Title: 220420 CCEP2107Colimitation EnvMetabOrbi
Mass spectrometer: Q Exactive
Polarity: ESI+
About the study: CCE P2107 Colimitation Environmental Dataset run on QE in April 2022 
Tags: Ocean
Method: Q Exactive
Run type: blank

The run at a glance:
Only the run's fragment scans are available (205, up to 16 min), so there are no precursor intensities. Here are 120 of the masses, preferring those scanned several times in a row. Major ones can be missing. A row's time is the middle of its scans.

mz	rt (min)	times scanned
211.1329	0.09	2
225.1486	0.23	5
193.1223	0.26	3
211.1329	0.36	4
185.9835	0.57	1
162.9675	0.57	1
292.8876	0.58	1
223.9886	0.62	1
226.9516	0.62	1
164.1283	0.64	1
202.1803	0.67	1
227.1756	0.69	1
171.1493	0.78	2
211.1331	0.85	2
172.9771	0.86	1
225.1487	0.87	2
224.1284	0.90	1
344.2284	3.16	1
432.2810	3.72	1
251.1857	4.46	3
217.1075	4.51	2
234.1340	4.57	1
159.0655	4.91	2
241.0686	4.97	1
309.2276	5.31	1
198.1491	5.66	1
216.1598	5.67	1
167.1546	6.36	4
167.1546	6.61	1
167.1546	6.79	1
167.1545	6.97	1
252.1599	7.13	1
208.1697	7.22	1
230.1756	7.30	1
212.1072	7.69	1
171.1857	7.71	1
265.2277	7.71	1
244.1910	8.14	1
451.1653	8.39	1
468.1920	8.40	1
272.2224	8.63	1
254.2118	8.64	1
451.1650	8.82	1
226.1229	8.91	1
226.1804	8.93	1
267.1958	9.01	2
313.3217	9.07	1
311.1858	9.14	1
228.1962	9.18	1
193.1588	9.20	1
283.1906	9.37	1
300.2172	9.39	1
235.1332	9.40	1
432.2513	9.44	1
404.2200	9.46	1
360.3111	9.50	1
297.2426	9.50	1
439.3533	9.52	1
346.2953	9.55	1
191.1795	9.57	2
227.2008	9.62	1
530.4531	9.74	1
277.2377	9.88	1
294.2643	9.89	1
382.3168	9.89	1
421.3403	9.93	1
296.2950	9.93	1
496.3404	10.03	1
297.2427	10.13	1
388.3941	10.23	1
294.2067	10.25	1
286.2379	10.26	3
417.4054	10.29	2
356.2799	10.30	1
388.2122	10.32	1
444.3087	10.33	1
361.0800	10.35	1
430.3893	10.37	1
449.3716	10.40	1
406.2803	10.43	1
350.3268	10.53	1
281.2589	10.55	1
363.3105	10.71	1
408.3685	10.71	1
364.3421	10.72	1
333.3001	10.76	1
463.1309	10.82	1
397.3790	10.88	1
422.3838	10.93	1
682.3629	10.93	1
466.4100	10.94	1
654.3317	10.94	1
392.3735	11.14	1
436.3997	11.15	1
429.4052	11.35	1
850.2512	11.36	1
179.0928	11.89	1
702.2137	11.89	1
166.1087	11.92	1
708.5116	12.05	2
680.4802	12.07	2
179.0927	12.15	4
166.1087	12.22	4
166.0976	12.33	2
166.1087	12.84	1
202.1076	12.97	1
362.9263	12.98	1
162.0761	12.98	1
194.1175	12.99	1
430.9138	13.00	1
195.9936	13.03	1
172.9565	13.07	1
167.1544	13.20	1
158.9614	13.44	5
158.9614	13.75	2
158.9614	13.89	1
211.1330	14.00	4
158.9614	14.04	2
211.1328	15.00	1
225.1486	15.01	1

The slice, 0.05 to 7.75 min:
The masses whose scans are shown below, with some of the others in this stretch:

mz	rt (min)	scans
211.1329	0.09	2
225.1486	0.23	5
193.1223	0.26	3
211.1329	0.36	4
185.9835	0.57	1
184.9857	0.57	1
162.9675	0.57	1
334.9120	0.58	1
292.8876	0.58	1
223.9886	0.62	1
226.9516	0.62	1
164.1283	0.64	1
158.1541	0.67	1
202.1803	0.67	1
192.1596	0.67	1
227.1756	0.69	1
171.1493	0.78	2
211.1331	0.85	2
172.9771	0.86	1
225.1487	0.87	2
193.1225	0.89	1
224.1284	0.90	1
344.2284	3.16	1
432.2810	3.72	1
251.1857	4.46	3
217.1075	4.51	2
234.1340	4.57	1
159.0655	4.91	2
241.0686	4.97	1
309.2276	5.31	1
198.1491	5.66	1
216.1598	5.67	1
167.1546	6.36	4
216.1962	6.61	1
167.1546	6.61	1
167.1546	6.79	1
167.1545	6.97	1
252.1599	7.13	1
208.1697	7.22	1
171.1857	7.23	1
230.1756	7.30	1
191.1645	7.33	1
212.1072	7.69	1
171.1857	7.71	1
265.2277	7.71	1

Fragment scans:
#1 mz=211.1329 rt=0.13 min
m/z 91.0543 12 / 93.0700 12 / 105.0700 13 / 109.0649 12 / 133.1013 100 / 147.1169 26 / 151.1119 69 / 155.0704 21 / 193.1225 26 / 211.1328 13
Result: Putatively Jasmonic acid (C12H18O3, [M+H]+): CCC=CCC1C(=O)CCC1CC(=O)O. (Lipids and lipid-like molecules > Fatty Acyls)

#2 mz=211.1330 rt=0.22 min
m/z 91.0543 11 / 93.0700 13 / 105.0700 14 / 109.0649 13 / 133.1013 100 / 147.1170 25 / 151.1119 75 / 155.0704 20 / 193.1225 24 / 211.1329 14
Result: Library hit: Jasmonic acid; C12H18O3; [M+H]+; CCC=CCC1C(=O)CCC1CC(=O)O. Class: Lipids and lipid-like molecules > Fatty Acyls.

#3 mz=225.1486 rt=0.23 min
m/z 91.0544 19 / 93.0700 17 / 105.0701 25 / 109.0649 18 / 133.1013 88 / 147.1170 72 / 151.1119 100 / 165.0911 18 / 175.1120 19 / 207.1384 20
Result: C13H21O3+; most likely C13H20O3 as [M+H]+. No structure assigned.
Ranked candidates for C13H20O3 [M+H]+:
  0.24 Methyl jasmonate, CCC=CCC1C(=O)CCC1CC(=O)OC
  0.76 other

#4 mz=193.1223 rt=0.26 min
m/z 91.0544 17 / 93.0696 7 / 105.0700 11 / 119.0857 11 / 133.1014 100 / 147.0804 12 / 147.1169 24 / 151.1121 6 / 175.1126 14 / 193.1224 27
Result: The ion is C12H17O2+.

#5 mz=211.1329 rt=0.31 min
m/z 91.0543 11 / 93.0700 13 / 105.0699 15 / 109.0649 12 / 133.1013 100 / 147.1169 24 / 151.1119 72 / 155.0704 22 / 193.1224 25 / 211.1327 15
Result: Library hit: Jasmonic acid; C12H18O3; [M+H]+; CCC=CCC1C(=O)CCC1CC(=O)O. Class: Lipids and lipid-like molecules / Fatty Acyls.

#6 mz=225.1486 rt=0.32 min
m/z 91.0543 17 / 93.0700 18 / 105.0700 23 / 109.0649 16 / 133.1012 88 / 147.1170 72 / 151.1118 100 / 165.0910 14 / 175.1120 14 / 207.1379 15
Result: C13H21O3+; most likely C13H20O3 as [M+H]+. No structure assigned.
Ranked candidates for C13H20O3 [M+H]+:
  0.24 Methyl jasmonate, CCC=CCC1C(=O)CCC1CC(=O)OC
  0.76 other

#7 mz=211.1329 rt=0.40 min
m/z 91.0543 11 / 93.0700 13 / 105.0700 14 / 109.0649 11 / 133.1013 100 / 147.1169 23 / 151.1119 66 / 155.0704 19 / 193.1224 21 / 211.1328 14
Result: [M+H]+, C12H18O3, CCC=CCC1C(=O)CCC1CC(=O)O, Jasmonic acid [level 2]. (Fatty Acyls)

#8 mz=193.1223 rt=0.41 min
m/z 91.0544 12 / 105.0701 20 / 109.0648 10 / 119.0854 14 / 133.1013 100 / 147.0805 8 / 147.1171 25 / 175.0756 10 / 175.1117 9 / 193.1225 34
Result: The ion is C12H17O2+.

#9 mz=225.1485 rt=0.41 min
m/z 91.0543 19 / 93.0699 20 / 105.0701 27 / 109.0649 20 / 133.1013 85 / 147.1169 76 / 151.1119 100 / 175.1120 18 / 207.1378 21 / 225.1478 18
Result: C13H21O3+; most likely C13H20O3 as [M+H]+. No structure assigned.
Ranked candidates for C13H20O3 [M+H]+:
  0.24 Methyl jasmonate, CCC=CCC1C(=O)CCC1CC(=O)OC
  0.76 other

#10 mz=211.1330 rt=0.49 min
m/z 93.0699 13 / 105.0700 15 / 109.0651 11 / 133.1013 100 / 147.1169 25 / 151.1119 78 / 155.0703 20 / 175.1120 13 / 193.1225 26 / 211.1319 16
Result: Putatively Jasmonic acid (C12H18O3, [M+H]+): CCC=CCC1C(=O)CCC1CC(=O)O. (Lipids and lipid-like molecules > Fatty Acyls)

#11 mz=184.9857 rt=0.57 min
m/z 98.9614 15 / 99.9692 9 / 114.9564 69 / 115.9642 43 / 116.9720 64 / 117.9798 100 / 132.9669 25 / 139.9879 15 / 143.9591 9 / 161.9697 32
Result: Reads as inorganic or metal-containing ion.

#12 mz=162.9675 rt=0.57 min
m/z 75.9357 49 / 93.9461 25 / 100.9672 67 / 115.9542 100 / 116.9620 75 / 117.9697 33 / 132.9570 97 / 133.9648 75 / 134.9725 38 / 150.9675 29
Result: Reads as inorganic or metal-containing ion.

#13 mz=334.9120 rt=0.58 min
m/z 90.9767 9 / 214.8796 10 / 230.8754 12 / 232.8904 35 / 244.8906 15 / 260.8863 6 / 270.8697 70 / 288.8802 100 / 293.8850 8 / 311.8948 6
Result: Reads as inorganic or metal-containing ion.

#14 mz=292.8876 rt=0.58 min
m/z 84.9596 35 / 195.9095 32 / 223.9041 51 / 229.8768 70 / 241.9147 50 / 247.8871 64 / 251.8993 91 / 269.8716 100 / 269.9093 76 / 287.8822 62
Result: Reads as inorganic or metal-containing ion.

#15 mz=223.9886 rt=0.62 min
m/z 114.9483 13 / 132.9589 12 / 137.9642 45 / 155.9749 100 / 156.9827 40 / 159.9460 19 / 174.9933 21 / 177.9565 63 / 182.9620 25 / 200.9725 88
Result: Reads as inorganic or metal-containing ion.

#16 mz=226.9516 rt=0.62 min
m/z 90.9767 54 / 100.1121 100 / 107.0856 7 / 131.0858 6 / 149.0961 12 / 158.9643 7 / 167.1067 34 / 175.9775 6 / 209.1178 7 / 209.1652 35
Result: Reads as salt cluster ion. A better scan would help confirm this.

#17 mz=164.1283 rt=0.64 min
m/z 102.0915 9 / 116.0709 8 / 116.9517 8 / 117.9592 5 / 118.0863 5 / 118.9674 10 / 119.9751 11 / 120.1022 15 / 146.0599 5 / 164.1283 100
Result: Neutral losses: C2H6O to 118.0863. The ion is C7H18NO3+.

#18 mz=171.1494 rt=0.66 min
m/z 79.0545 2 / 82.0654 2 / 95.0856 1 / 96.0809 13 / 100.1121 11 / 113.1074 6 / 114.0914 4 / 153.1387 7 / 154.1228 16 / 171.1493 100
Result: C9H19N2O+; most likely C9H18N2O as [M+H]+. No structure assigned.

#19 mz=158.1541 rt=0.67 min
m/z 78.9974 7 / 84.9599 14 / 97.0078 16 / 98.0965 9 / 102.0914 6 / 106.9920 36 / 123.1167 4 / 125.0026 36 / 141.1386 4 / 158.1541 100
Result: Neutral losses: H2O + NH3 to 123.1167, C4H8 to 102.0914. Tentative composition C9H20NO+. The call may need more than this one scan.

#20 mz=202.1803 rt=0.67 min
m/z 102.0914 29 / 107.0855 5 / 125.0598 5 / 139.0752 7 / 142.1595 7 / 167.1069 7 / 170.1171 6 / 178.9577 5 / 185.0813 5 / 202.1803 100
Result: Neutral losses: C2H4O2 to 142.1595. C11H24NO2+; most likely C11H23NO2 as [M+H]+. No structure assigned.

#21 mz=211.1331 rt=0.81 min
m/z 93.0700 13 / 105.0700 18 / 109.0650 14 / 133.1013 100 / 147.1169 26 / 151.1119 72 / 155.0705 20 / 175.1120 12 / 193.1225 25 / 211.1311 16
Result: Putatively Jasmonic acid (C12H18O3, [M+H]+): C(=CCC)CC1C(=O)CCC1CC(=O)O

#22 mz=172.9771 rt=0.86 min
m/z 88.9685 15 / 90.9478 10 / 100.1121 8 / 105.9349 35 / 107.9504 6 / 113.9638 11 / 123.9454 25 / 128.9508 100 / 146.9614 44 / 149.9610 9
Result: Reads as inorganic or metal-containing ion.

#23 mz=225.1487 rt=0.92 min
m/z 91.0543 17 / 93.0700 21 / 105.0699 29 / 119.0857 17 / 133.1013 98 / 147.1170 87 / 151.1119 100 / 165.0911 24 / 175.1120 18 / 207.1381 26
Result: C13H21O3+; most likely C13H20O3 as [M+H]+. No structure assigned.
Ranked candidates for C13H20O3 [M+H]+:
  0.24 Methyl jasmonate, CCC=CCC1C(=O)CCC1CC(=O)OC
  0.76 other

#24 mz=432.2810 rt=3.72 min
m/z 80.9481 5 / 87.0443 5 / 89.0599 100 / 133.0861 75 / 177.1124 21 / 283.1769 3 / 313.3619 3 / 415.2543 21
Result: Neutral losses: NH3 to 415.2543. [M+NH4]+ of C18H38O10, probably Nonaethylene glycol, OCCOCCOCCOCCOCCOCCOCCOCCOCCO. Class: Organooxygen compounds.
Ranked candidates for C18H38O10 [M+NH4]+:
  0.88 Nonaethylene glycol, OCCOCCOCCOCCOCCOCCOCCOCCOCCO
  0.12 other

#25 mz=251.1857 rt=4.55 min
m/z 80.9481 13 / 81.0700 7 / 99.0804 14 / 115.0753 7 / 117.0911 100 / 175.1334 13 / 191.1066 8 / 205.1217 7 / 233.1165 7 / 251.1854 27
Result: C12H27O5+; most likely C12H26O5 as [M+H]+. No structure assigned. Class: Organooxygen compounds.
Ranked candidates for C12H26O5 [M+H]+:
  0.29 CC(O)COCC(C)OC(C)COCC(C)O
  0.18 Tetrapropylene glycol, CC(O)COC(C)COC(C)COC(C)CO
  0.17 CC(O)COC(C)COCC(C)OCC(C)O
  0.09 1-[2-[2-(2-hydroxypropoxy)propoxy]propoxy]propan-2-ol, CC(O)COCC(C)OCC(C)OCC(C)O
  0.09 3-[3-[3-(3-hydroxypropoxy)propoxy]propoxy]propan-1-ol, OCCCOCCCOCCCOCCCO
  0.18 other

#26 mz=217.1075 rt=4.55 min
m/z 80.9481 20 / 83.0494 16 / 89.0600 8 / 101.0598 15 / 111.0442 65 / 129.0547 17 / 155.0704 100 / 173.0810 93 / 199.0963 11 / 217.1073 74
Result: The ion is C10H17O5+.

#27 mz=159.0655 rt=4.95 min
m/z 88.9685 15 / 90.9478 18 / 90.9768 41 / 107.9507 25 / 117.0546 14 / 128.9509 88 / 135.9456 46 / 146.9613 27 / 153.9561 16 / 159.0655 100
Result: Neutral losses: C2H2O to 117.0546. Tentative composition C7H11O4+. A better scan would help confirm this. Much of the strong signal is not assigned to this ion.

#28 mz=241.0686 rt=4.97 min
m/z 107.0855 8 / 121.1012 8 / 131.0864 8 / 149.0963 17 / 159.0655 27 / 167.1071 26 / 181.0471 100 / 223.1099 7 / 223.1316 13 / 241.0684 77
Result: Neutral losses: C2H4O2 to 181.0471. [M+Na]+ of C9H14O6, probably triacetin, CC(=O)OCC(COC(C)=O)OC(C)=O. Class: Glycerolipids.
Ranked candidates for C9H14O6 [M+Na]+:
  0.81 triacetin, CC(=O)OCC(COC(C)=O)OC(C)=O
  0.19 other

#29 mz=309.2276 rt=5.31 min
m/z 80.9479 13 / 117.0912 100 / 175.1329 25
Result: [M+H]+ of C15H32O6; best candidate, uncertain: PPG (5), CC(O)COC(C)COC(C)COC(C)COC(C)CO.
Ranked candidates for C15H32O6 [M+H]+:
  0.58 PPG (5), CC(O)COC(C)COC(C)COC(C)COC(C)CO
  0.07 CC(O)COCC(C)OC(C)COCC(C)OC(C)CO
  0.03 CC(O)COC(C)COCC(C)OCC(C)OCC(C)O
  0.32 other

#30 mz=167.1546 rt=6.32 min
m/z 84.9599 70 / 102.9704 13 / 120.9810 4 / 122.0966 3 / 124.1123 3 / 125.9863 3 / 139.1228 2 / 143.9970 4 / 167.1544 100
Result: Tentative composition C10H19N2+. The call may need more than this one scan.

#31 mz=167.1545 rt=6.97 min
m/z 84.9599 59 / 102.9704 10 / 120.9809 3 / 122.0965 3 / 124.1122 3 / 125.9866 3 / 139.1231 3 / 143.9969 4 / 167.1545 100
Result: Tentative composition C10H19N2+. The call may need more than this one scan.

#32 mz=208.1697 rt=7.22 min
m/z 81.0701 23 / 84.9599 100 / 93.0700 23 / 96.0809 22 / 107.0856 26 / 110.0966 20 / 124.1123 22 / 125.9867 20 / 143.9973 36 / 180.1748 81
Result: Neutral losses: CO to 180.1748. Tentative composition C13H22NO+.
Ranked candidates for C13H23NO2 [M+H-H2O]+:
  0.10 12-cyanododecanoic acid, N#CCCCCCCCCCCCC(=O)O
  0.90 other

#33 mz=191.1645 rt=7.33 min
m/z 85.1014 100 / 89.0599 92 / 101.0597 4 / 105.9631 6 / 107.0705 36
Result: [M+H]+ of C10H22O3; best candidate, uncertain: 2-[2-(Hexyloxy)ethoxy]ethanol, CCCCCCOCCOCCO. Class: Organooxygen compounds.
Ranked candidates for C10H22O3 [M+H]+:
  0.52 2-[2-(Hexyloxy)ethoxy]ethanol, CCCCCCOCCOCCO
  0.03 2-[2-(4-methylpentoxy)ethoxy]ethanol, CC(C)CCCOCCOCCO
  0.45 other

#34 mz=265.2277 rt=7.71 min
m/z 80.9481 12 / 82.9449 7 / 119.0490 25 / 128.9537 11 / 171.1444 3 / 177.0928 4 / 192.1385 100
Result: Tentative formulas, best first: C16H29N2O+, score 0.58. Top candidate: [M+H]+ of C16H28N2O.

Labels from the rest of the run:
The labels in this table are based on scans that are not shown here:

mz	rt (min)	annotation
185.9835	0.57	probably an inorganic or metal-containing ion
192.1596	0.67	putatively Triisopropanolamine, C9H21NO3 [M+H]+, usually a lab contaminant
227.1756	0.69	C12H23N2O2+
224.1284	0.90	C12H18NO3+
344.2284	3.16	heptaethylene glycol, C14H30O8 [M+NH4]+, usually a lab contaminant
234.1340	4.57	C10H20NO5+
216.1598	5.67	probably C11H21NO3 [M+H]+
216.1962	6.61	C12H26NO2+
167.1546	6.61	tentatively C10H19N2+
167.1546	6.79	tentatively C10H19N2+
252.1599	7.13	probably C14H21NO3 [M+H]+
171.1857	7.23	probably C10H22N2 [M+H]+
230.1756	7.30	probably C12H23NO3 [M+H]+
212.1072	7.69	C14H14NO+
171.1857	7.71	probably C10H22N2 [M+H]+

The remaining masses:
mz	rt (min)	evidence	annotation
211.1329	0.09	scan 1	putatively Jasmonic acid, C12H18O3 [M+H]+
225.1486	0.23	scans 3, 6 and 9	probably C13H20O3 [M+H]+
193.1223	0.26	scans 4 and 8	C12H17O2+
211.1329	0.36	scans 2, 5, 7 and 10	putatively Jasmonic acid, C12H18O3 [M+H]+
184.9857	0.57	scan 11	probably an inorganic or metal-containing ion
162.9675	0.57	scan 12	probably an inorganic or metal-containing ion
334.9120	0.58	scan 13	probably an inorganic or metal-containing ion
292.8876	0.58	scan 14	probably an inorganic or metal-containing ion
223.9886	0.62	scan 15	probably an inorganic or metal-containing ion
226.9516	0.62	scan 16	probably a salt cluster ion
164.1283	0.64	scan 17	probably C7H18NO3+
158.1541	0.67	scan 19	tentatively C9H20NO+
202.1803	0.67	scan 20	probably C11H23NO2 [M+H]+
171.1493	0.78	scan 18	probably C9H18N2O [M+H]+
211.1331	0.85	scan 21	putatively Jasmonic acid, C12H18O3 [M+H]+
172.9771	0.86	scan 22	probably an inorganic or metal-containing ion
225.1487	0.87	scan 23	probably C13H20O3 [M+H]+
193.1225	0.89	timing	probably [M+H-H2O]+ of the molecule that gives 211.1331 (putatively Jasmonic acid)
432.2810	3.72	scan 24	likely Nonaethylene glycol, C18H38O10 [M+NH4]+, usually a lab contaminant
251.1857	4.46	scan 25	probably C12H26O5 [M+H]+
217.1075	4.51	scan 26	C10H17O5+
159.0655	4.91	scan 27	tentatively C7H11O4+ (the spectrum may be mixed)
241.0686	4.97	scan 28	likely triacetin, C9H14O6 [M+Na]+
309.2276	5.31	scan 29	tentatively PPG (5), C15H32O6 [M+H]+, usually a lab contaminant
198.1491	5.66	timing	probably [M+H-H2O]+ of the molecule that gives 216.1598 (C11H21NO3)
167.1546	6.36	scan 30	tentatively C10H19N2+
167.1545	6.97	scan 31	tentatively C10H19N2+
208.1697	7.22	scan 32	tentatively C13H22NO+
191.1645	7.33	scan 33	tentatively 2-[2-(Hexyloxy)ethoxy]ethanol, C10H22O3 [M+H]+, usually a lab contaminant
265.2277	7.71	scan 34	no label

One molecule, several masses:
- At 0.85 min, 2 masses probably come from one molecule, putatively Jasmonic acid (C12H18O3): 211.1331 [M+H]+ and 193.1225 [M+H-H2O]+.
- At 5.67 min, 2 masses probably come from one molecule, C11H21NO3: 216.1598 [M+H]+ and 198.1491 [M+H-H2O]+.